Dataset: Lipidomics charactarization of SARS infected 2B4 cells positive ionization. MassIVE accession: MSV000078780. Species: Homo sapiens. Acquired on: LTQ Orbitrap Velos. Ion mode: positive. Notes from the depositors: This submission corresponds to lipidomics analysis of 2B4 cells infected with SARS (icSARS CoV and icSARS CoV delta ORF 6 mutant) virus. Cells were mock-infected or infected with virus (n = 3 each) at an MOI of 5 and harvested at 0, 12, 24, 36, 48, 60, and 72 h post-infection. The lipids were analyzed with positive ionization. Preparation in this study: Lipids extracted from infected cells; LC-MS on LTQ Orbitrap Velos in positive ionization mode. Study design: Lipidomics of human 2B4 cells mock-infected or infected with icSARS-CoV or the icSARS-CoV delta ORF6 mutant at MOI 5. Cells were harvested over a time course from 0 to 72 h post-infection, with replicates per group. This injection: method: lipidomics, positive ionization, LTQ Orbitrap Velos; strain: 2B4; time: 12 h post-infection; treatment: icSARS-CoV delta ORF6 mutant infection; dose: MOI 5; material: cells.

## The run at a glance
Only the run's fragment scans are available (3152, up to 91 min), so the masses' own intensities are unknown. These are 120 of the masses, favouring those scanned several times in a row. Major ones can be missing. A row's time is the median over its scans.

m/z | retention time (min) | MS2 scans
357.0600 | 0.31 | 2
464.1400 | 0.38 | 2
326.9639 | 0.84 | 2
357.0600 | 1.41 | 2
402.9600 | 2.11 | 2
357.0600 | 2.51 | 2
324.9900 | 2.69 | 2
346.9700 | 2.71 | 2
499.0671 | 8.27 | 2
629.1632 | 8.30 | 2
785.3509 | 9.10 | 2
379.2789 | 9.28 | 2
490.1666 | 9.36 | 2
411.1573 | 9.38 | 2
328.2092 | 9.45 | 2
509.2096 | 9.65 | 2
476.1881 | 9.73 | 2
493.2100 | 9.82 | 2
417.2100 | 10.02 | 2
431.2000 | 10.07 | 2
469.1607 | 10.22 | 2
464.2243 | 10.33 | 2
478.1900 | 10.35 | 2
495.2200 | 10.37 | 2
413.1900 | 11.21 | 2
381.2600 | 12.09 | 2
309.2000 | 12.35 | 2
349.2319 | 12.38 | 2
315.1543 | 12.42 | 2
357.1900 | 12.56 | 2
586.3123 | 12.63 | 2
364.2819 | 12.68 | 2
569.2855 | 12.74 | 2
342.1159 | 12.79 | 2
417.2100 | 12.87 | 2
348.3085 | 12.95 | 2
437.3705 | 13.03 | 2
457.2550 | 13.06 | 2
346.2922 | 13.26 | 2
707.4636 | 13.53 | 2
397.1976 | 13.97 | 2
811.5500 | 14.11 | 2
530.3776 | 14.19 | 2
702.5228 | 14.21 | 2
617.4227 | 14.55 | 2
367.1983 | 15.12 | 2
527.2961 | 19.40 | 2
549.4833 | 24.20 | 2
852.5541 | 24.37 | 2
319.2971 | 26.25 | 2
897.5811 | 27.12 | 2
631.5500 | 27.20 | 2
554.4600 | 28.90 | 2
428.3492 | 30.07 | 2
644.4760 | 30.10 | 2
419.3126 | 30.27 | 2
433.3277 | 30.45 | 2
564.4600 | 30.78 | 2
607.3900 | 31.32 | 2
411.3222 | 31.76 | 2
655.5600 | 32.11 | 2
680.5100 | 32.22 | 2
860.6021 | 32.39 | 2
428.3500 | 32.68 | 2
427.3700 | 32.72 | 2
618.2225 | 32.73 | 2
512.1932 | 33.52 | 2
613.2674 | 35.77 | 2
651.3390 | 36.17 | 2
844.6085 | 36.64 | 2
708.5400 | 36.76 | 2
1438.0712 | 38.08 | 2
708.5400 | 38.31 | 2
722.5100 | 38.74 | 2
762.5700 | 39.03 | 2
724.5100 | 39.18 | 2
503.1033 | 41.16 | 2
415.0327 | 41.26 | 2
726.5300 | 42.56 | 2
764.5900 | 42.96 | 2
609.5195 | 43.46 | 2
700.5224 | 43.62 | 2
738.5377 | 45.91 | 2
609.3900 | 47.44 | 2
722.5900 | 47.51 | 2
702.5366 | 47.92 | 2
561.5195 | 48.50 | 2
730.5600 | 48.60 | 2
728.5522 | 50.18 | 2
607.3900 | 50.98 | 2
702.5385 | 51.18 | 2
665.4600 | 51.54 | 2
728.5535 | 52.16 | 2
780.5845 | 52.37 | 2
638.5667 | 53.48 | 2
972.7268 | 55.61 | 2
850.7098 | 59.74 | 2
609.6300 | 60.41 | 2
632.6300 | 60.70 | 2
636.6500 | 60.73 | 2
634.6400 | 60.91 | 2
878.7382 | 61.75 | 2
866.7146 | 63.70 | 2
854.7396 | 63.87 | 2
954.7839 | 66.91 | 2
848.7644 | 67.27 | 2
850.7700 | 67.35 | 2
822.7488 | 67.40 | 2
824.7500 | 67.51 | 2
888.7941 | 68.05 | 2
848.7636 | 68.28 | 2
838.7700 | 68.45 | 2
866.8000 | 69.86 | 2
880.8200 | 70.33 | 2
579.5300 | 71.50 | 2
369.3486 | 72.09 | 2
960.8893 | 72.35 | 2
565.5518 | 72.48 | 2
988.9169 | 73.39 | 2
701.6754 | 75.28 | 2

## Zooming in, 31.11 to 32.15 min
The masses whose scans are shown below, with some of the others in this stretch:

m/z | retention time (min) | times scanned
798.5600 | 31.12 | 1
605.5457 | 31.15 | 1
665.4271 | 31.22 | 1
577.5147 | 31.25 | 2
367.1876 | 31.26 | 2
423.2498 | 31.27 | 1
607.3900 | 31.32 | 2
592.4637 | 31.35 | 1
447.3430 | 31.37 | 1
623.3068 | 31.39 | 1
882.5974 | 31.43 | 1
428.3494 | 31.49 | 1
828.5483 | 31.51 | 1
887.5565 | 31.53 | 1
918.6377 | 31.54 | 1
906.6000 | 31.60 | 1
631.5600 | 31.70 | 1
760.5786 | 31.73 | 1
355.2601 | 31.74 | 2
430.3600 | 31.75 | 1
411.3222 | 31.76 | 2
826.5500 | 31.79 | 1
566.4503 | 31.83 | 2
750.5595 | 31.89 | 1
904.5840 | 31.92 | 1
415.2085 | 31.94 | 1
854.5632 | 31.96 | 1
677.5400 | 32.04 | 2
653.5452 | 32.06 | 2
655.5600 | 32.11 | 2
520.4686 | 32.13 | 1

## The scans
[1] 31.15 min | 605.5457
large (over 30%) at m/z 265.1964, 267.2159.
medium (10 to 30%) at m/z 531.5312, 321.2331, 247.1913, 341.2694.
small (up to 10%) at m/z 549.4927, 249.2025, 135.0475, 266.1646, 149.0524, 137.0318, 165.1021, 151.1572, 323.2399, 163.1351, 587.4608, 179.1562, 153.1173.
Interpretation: Tentative composition C39H73O4+. A better scan would help confirm this.

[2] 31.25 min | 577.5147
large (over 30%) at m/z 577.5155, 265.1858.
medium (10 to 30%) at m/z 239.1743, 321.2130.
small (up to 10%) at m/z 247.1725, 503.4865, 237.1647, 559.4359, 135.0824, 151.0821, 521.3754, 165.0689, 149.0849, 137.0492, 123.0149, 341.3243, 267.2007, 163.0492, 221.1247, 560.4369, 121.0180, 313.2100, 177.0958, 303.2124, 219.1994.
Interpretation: The ion is C37H69O4+. A better scan would help confirm this.

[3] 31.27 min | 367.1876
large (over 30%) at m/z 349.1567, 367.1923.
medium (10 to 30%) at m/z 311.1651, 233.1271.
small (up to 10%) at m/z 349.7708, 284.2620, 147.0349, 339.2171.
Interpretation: The ion is C23H27O4+. A better scan would help confirm this. Much of the strong signal is not assigned to this ion.

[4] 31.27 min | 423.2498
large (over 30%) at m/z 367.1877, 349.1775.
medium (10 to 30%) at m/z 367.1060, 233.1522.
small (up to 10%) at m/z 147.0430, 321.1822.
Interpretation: Precursor loses C4H8 to 367.1877. Ranked ion formulas (unconfirmed): C27H35O4+, score 0.88. If C27H35O4+: assigned product ions: 367.1877 C23H27O4+, 349.1775 C23H25O3+, 233.1522 C15H21O2+, 147.0430 C9H7O2+.

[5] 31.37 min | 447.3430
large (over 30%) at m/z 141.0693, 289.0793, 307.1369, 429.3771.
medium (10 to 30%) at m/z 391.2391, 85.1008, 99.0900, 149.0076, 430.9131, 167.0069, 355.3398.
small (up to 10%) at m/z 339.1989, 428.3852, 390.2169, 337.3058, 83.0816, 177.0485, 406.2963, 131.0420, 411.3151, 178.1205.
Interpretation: Tentative composition C28H47O4+. Much of the strong signal is not assigned to this ion.

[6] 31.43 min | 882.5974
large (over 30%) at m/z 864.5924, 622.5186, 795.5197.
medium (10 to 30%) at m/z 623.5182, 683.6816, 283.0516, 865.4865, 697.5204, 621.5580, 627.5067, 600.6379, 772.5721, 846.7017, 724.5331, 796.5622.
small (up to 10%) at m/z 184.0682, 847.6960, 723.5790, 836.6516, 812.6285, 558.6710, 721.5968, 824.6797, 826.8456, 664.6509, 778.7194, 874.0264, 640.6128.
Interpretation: Tentative composition C45H89NO13P+. This ion alone may not settle the call. Estimated probability 0.82.
Assigned peaks: 600.6379: C42H82N+ | 621.5580: C43H73O2+ | 623.5182: C38H71O6+ | 627.5067: C37H72O5P+ | 697.5204: C40H73O9+ | 724.5331: C42H77O7P+• | 796.5622: C41H83NO11P+ (C4H6O2 lost) | 864.5924: C45H87NO12P+ (H2O lost)

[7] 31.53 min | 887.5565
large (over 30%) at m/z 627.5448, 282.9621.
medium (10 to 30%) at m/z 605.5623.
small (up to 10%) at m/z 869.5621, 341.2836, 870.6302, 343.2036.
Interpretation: Tentatively the lipid PI 38:4 (C47H83O13P, [M+H]+). A better scan would help confirm this. Estimated probability 0.68.
Assigned peaks: 605.5623: C43H73O+

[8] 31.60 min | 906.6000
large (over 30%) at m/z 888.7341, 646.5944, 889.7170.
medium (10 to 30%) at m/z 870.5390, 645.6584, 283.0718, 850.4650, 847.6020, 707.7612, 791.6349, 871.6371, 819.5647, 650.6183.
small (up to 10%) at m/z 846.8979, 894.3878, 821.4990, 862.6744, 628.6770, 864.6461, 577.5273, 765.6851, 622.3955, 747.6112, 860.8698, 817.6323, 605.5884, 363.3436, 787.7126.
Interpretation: Tentative composition C47H89NO13P+. Much of the strong signal is not assigned to this ion.

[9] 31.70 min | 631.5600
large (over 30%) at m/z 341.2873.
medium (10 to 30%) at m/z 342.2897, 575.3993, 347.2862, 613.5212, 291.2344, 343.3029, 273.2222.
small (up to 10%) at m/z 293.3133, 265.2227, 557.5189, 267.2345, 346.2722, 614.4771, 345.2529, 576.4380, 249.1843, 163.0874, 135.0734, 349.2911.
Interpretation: The ion is C41H75O4+. A better scan would help confirm this.

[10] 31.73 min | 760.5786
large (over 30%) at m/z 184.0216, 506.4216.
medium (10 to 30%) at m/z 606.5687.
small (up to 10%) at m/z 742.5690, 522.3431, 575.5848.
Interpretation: The ion is C42H83NO8P+. A better scan would help confirm this.

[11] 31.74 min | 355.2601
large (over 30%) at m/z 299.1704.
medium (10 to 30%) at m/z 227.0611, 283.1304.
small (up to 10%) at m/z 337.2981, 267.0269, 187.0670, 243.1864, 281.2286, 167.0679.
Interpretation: Tentative composition C24H35O2+. A better scan would help confirm this. Much of the strong signal is not assigned to this ion.

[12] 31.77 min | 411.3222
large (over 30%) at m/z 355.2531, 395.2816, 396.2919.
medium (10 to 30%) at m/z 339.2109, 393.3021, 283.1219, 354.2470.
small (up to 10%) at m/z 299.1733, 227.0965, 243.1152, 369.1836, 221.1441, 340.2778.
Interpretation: Tentative composition C28H43O2+. A better scan would help confirm this. Much of the strong signal is not assigned to this ion.

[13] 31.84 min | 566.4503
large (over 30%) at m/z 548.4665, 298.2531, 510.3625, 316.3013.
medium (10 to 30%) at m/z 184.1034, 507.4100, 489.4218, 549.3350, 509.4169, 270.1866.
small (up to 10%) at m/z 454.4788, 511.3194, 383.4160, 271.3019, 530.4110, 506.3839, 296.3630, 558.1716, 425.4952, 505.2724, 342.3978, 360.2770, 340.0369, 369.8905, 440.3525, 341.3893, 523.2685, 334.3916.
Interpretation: The ion is C30H65NO6P+. A better scan would help confirm this.

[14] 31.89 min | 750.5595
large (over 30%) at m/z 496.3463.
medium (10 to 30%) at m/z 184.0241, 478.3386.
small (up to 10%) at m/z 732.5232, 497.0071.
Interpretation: Tentative composition C40H81NO9P+. A better scan would help confirm this.

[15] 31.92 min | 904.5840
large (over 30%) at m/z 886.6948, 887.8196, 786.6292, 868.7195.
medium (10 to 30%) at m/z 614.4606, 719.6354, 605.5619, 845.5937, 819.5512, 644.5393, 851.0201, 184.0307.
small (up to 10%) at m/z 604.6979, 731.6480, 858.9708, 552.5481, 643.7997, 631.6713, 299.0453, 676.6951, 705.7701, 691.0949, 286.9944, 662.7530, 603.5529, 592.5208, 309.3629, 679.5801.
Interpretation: Tentative composition C47H87NO13P+.

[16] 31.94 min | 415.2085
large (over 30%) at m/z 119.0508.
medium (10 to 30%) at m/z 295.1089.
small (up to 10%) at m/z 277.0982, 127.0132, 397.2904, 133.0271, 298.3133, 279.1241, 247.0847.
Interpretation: Tentative composition C24H31O6+. A better scan would help confirm this. Much of the strong signal is not assigned to this ion.

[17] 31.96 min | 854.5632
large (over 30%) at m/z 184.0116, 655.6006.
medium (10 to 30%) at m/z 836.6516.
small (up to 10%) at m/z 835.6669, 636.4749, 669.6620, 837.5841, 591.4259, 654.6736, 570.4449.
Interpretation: Tentatively the lipid PC 42:10 (C50H80NO8P, [M+H]+). A better scan would help confirm this. Estimated probability 0.66.

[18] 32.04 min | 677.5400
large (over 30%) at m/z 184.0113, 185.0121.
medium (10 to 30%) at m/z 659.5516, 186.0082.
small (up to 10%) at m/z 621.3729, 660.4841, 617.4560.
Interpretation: Tentative composition C43H74NaO4+. This ion alone may not settle the call. Estimated probability 0.84.
Assigned peaks: 184.0113: C9H5NaO3+•

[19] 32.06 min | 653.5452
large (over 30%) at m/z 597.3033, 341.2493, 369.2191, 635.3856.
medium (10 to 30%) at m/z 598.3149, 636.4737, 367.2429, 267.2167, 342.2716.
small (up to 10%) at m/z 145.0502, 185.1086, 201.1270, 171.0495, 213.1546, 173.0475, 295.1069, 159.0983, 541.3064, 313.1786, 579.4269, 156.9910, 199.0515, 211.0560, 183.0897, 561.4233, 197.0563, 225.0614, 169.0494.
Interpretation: The ion is C43H73O4+. A better scan would help confirm this. Much of the strong signal is not assigned to this ion.

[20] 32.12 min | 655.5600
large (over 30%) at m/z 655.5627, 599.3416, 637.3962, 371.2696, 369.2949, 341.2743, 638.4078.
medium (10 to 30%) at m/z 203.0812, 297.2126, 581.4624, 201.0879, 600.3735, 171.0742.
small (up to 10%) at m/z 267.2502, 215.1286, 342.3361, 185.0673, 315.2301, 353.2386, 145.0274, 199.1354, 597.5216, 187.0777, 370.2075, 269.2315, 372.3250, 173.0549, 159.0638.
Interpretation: The ion is C43H75O4+. A better scan would help confirm this. Much of the strong signal is not assigned to this ion.

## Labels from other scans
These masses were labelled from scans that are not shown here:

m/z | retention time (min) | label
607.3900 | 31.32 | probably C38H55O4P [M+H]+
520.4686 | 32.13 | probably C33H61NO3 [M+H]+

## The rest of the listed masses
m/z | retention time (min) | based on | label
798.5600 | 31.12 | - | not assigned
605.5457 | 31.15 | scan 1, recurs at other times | tentatively C39H73O4+ (perhaps background, or a peak's tail)
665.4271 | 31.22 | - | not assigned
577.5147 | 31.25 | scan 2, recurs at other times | probably C37H69O4+ (perhaps background, or a peak's tail)
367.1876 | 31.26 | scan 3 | probably C23H27O4+ (the spectrum may be mixed)
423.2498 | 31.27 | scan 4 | not assigned
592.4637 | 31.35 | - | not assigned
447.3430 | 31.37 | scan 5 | tentatively C28H47O4+ (the spectrum may be mixed)
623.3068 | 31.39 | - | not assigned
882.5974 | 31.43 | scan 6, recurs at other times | tentatively C45H89NO13P+ (perhaps background, or a peak's tail)
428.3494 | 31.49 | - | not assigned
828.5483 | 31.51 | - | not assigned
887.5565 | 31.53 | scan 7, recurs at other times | tentatively PI 38:4, C47H83O13P [M+H]+ (perhaps background, or a peak's tail)
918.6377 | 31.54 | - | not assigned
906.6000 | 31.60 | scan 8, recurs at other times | tentatively C47H89NO13P+ (the spectrum may be mixed) (perhaps background, or a peak's tail)
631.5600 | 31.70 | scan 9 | probably C41H75O4+
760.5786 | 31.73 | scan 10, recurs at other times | probably C42H83NO8P+ (perhaps background, or a peak's tail)
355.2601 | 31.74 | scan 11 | tentatively C24H35O2+ (the spectrum may be mixed)
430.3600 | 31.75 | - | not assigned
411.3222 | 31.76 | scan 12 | tentatively C28H43O2+ (the spectrum may be mixed)
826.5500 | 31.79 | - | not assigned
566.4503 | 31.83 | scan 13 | probably C30H65NO6P+
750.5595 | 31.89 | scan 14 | tentatively C40H81NO9P+
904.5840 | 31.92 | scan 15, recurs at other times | tentatively C47H87NO13P+ (perhaps background, or a peak's tail)
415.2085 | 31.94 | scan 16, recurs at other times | tentatively C24H31O6+ (the spectrum may be mixed) (perhaps background, or a peak's tail)
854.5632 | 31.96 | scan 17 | tentatively PC 42:10, C50H80NO8P [M+H]+
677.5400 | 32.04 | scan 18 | tentatively C43H74NaO4+
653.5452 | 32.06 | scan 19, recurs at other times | probably C43H73O4+ (the spectrum may be mixed) (perhaps background, or a peak's tail)
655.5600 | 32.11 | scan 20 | probably C43H75O4+ (the spectrum may be mixed)